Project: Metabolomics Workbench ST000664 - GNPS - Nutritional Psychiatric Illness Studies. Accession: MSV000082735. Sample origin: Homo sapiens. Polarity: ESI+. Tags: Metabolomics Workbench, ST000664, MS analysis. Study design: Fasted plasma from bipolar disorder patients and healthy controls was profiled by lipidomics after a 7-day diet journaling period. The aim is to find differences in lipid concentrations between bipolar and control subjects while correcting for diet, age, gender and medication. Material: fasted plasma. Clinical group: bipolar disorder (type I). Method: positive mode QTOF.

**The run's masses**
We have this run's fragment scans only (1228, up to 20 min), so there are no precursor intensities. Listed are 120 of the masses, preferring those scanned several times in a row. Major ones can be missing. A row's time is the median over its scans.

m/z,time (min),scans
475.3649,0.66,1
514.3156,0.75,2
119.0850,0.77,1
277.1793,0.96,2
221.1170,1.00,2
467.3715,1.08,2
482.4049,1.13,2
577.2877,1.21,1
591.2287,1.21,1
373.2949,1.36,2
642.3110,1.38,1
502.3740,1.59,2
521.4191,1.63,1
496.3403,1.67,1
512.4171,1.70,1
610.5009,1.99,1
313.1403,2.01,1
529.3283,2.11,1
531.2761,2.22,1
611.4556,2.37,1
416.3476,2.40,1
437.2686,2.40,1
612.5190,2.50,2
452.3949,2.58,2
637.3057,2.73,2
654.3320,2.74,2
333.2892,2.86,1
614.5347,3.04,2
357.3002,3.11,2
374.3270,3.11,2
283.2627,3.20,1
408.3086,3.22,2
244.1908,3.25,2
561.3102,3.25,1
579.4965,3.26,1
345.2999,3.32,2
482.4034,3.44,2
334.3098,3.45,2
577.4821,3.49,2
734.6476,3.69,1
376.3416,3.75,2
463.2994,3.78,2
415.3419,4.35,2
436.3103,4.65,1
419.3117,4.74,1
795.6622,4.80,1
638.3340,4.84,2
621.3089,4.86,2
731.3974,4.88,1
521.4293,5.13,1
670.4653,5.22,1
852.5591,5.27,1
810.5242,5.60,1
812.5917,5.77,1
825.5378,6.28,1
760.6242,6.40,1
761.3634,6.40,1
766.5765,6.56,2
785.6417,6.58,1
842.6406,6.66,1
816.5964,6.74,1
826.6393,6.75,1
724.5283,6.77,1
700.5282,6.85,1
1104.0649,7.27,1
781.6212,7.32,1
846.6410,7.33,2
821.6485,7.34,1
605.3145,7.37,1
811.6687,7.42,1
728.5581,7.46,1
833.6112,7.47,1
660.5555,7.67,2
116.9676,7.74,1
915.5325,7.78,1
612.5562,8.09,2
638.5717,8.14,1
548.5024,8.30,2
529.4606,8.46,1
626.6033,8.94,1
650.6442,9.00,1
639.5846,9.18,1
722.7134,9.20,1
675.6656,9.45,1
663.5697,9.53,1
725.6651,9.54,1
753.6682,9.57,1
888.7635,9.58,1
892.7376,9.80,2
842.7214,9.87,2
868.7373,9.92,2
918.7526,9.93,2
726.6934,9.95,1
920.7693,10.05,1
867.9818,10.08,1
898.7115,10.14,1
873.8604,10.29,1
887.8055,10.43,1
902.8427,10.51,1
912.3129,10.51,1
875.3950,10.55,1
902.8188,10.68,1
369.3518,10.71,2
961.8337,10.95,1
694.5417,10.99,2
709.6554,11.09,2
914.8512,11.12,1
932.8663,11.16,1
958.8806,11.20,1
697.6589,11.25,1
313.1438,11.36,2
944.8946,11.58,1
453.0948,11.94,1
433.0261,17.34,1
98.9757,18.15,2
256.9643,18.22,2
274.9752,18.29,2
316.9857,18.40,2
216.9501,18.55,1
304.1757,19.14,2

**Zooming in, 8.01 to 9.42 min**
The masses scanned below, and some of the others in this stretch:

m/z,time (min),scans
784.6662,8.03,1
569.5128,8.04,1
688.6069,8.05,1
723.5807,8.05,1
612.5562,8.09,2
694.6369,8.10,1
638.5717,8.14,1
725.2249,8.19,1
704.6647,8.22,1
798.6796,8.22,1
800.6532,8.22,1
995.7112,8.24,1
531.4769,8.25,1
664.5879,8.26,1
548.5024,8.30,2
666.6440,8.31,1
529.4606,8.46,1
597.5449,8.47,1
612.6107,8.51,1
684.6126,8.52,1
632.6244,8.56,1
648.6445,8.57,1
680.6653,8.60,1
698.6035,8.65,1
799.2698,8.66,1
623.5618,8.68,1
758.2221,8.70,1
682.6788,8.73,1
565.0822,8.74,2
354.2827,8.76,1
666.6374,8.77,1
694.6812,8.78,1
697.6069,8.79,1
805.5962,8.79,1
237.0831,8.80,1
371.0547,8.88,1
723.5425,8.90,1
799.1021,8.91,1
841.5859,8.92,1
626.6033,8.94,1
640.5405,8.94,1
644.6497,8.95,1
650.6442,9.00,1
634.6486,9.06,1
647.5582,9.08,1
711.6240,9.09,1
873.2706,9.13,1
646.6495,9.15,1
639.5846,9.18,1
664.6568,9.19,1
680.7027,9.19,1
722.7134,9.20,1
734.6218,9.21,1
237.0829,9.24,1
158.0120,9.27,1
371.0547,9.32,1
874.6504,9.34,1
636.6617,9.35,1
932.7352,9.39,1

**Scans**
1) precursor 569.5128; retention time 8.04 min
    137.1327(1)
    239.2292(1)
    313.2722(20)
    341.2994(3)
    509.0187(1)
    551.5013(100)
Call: Best ion formula, uncertain: C35H69O5+.
Annotated peaks:
- 551.5013: C35H67O4+ loss of H2O

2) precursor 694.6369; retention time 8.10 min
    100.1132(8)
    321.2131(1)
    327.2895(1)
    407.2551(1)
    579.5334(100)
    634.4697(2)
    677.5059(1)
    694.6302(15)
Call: Best ion formula, uncertain: C43H84NO5+. Estimated probability 0.70.
Annotated peaks:
- 100.1132: C6H14N+
- 579.5334: C37H71O4+
- 694.6302: precursor

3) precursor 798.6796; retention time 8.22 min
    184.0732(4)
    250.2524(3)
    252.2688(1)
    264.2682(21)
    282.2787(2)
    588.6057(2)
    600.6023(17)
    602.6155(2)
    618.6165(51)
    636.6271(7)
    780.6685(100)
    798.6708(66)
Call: Tentative: HexCer 18:1;O2/23:0 (C47H91NO8, [M+H]+).
Annotated peaks:
- 250.2524: C17H32N+
- 252.2688: C17H34N+
- 264.2682: C18H34N+
- 282.2787: C18H36NO+
- 618.6165: C41H80NO2+
- 780.6685: C47H90NO7+ loss of H2O

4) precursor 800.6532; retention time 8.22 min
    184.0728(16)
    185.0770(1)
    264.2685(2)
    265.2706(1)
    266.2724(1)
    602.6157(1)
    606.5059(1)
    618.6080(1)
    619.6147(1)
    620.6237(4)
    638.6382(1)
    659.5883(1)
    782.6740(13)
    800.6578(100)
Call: [M+H]+ of PC O-38:2, C46H90NO7P (rule-based lipid annotation).
Annotated peaks:
- 184.0728: C5H15NO4P+
- 264.2685: C18H34N+
- 800.6578: precursor

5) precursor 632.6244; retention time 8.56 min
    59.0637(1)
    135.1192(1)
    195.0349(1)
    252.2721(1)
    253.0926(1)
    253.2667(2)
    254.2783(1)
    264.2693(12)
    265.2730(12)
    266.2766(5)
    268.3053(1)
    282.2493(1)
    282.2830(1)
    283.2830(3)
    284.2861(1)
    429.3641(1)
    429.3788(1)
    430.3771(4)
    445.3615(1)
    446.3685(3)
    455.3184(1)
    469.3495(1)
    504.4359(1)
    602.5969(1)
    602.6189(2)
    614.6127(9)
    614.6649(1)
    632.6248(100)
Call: Best ion formula, uncertain: C42H80NO2+. The selected precursor is its M+2 isotope peak.

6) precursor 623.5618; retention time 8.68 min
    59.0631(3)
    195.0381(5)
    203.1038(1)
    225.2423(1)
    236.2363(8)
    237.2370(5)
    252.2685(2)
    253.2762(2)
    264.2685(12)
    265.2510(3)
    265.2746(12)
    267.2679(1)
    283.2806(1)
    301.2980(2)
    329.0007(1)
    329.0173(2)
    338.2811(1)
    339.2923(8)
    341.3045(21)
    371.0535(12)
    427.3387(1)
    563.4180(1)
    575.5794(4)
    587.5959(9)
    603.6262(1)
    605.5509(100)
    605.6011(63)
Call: Likely formula C39H74O5 ([M+H]+, ion C39H75O5+). Estimated probability 0.98.
Annotated peaks:
- 341.3045: C21H41O3+
- 605.5509: C39H73O4+ loss of H2O

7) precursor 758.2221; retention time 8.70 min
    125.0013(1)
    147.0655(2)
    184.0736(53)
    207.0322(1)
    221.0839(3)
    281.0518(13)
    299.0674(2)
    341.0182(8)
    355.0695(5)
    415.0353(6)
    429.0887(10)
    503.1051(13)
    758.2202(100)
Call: Reads as siloxane background ion. Estimated probability 0.95.

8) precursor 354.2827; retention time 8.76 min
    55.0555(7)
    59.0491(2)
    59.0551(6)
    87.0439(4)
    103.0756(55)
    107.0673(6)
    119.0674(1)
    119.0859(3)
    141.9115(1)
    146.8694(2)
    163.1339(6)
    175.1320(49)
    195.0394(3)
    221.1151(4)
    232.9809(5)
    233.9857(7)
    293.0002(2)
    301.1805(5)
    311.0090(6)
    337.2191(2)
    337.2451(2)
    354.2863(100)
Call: Best ion formula, uncertain: C17H40NO6+. A better scan would help confirm this.

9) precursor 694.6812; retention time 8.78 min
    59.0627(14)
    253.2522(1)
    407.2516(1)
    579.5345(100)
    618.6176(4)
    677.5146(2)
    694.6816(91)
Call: Reads as inorganic or metal-containing ion. Estimated probability 0.80.

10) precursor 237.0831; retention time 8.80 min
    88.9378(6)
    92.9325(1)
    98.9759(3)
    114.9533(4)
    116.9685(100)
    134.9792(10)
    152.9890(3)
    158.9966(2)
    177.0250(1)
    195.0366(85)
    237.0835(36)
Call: Reads as inorganic or metal-containing ion. Estimated probability 0.93.

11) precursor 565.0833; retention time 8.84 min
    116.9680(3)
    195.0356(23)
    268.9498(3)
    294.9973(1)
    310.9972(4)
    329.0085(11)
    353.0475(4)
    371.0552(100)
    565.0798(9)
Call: Candidate ion formulas, none certain: C27H22N2O8PS+, score 0.10. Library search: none.

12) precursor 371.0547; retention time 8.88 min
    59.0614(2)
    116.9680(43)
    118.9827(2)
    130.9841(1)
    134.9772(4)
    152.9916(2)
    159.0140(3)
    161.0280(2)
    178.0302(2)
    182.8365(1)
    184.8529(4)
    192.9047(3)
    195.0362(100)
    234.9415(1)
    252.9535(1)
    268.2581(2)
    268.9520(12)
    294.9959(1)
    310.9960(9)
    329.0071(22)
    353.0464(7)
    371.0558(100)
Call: Reads as metal adduct ion. Estimated probability 0.78.

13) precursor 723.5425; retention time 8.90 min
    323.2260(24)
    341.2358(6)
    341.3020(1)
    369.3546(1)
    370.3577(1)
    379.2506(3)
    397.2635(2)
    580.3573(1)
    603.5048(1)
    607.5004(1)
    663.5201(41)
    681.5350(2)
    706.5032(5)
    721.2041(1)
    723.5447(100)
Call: Neutral losses: C2H4O2 to 663.5201. Candidate ion formulas, none certain: C41H76N2O6P+, score 0.20. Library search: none.

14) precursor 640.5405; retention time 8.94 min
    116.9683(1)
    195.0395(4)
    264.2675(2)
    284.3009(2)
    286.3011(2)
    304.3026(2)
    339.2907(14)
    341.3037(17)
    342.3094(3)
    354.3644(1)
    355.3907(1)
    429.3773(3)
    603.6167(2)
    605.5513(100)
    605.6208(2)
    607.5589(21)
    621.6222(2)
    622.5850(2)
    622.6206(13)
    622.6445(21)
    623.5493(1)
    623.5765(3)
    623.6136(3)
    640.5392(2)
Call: Reads as inorganic or metal-containing ion. A better scan would help confirm this. Estimated probability 0.78.

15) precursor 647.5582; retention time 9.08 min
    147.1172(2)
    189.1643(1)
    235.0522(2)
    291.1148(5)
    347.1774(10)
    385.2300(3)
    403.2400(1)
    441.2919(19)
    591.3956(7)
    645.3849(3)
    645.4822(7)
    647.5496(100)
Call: Best ion formula, uncertain: C45H73O2+. The selected precursor is its M+2 isotope peak.

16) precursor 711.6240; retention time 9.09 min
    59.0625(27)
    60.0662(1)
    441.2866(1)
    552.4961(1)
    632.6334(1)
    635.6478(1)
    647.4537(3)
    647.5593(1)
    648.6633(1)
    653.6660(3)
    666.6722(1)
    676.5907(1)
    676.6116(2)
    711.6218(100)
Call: Best ion formula, uncertain: C42H83N2O6+. This ion alone may not settle the call.

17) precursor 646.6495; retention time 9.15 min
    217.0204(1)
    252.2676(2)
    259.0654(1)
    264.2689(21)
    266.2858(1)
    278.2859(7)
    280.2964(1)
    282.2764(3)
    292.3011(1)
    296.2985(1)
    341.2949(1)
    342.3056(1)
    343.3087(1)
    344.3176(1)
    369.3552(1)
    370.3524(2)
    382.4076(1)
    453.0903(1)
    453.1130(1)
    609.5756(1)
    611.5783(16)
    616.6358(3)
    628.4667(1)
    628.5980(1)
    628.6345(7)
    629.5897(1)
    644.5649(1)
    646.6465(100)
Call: Composition C43H84NO2+; not identified further. A better scan would help confirm this. Estimated probability 0.97.
Annotated peaks:
- 252.2676: C17H34N+
- 264.2689: C18H34N+
- 278.2859: C19H36N+
- 646.6465: precursor

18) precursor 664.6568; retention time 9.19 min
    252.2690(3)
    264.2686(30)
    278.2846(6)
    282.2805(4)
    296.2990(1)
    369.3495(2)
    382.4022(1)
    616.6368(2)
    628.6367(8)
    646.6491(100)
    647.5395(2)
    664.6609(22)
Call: Cer 18:1;O2/25:0, C43H85NO3, [M+H]+; ceramide by its class-specific fragments.
Annotated peaks:
- 264.2686: C18H34N+
- 278.2846: C19H36N+
- 282.2805: C18H36NO+
- 628.6367: C43H82NO+ loss of 2 H2O
- 646.6491: C43H84NO2+ loss of H2O
- 664.6609: precursor

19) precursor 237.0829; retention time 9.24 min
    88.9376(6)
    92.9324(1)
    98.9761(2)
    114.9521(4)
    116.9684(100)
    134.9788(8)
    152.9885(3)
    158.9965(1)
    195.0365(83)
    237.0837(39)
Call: Reads as inorganic or metal-containing ion. Estimated probability 0.93.

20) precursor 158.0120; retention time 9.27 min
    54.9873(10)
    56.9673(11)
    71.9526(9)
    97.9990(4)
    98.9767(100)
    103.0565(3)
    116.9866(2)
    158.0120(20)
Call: Reads as inorganic or metal-containing ion. Estimated probability 0.80.

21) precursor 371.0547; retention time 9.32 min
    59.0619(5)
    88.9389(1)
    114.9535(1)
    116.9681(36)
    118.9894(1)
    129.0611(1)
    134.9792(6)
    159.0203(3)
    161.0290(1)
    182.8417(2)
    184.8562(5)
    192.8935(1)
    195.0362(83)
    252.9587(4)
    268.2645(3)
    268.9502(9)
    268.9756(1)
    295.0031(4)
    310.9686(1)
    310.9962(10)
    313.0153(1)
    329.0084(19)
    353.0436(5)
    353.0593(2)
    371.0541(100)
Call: Reads as metal adduct ion. Estimated probability 0.78.

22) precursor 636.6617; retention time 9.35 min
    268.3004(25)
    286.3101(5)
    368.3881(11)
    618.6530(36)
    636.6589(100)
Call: [M+H]+ of C42H85NO2; a weak lead is N-[(2S,3R)-3-hydroxyoctadecan-2-yl]tetracosanamide, CCCCCCCCCCCCCCCCCCCCCCCC(=O)NC(C)C(O)CCCCCCCCCCCCCCC or something close to it. Estimated probability 0.53.
Annotated peaks:
- 268.3004: C18H38N+
- 286.3101: C18H40NO+
- 368.3881: C24H50NO+
- 618.6530: C42H84NO+ loss of H2O
- 636.6589: precursor

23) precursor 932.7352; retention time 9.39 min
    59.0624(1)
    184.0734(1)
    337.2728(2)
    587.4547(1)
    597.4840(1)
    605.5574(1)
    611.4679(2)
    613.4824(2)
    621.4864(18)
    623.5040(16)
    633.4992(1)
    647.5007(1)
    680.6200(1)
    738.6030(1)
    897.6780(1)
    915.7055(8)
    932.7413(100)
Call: Best ion formula, uncertain: C59H98NO7+. Estimated probability 0.59.
Annotated peaks:
- 337.2728: C21H37O3+
- 611.4679: C39H63O5+
- 613.4824: C39H65O5+
- 621.4864: C41H65O4+
- 623.5040: C41H67O4+
- 647.5007: C43H67O4+
- 680.6200: C42H82NO5+
- 738.6030: C47H80NO5+
- 915.7055: C59H95O7+ loss of NH3
- 932.7413: precursor

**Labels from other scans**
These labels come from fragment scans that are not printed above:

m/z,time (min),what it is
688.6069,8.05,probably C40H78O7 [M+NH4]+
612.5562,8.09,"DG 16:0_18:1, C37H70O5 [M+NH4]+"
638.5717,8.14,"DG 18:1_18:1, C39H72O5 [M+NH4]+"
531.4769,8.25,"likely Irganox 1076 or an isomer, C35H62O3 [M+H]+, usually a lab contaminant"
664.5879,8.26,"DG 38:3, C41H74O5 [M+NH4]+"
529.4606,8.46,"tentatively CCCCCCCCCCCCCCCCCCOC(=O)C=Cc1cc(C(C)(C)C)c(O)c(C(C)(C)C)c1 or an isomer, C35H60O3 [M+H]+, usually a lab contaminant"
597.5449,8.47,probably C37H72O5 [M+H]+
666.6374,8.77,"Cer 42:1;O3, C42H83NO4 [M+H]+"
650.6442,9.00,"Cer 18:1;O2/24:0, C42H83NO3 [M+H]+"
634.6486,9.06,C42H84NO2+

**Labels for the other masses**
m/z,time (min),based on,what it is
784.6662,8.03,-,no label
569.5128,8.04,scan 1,tentatively C35H69O5+
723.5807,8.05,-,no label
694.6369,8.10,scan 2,tentatively C43H84NO5+
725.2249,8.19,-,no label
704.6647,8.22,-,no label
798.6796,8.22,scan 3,"tentatively HexCer 18:1;O2/23:0 or an isomer, C47H91NO8 [M+H]+"
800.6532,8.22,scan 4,"PC O-38:2, C46H90NO7P [M+H]+"
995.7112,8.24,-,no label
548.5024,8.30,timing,"probably [M+NH4]+ of the molecule that gives 531.4769 (likely Irganox 1076 or an isomer), usually a lab contaminant"
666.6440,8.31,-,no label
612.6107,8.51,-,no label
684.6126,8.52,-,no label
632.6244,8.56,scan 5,perhaps an isotope peak of C42H80NO2+
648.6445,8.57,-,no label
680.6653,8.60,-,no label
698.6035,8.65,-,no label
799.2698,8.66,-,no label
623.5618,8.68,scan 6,probably C39H74O5 [M+H]+
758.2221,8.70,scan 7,probably a siloxane background ion
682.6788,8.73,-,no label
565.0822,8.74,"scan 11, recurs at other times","no label (perhaps background, or a peak's tail)"
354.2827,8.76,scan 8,tentatively C17H40NO6+
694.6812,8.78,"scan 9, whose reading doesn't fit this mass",no label
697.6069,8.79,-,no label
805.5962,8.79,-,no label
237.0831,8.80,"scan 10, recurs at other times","probably an inorganic or metal-containing ion (perhaps background, or a peak's tail)"
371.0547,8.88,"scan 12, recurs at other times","probably a metal adduct ion (perhaps background, or a peak's tail)"
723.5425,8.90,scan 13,no label
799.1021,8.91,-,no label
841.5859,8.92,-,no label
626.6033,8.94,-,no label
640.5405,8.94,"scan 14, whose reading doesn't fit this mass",no label
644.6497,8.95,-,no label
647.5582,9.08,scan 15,perhaps an isotope peak of C45H73O2+
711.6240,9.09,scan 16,tentatively C42H83N2O6+
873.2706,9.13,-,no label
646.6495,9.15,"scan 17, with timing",probably [M+H-H2O]+ of the molecule that gives 664.6568 (Cer 18:1;O2/25:0)
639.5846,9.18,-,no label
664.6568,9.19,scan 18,"Cer 18:1;O2/25:0, C43H85NO3 [M+H]+"
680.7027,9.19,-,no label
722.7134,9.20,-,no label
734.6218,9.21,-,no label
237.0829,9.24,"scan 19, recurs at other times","probably an inorganic or metal-containing ion (perhaps background, or a peak's tail)"
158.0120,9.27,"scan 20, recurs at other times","probably an inorganic or metal-containing ion (perhaps background, or a peak's tail)"
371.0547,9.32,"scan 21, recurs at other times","probably a metal adduct ion (perhaps background, or a peak's tail)"
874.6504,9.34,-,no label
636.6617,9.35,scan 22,"tentatively N-[(2S,3R)-3-hydroxyoctadecan-2-yl]tetracosanamide or an isomer, C42H85NO2 [M+H]+"
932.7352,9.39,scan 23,tentatively C59H98NO7+

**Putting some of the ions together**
- At 8.25 min, 2 masses probably come from one molecule, likely Irganox 1076 or an isomer (C35H62O3), usually a lab contaminant: 531.4769 [M+H]+ and 548.5024 [M+NH4]+.
- At 9.19 min, 2 masses probably come from one molecule, Cer 18:1;O2/25:0 (C43H85NO3): 664.6568 [M+H]+ and 646.6495 [M+H-H2O]+.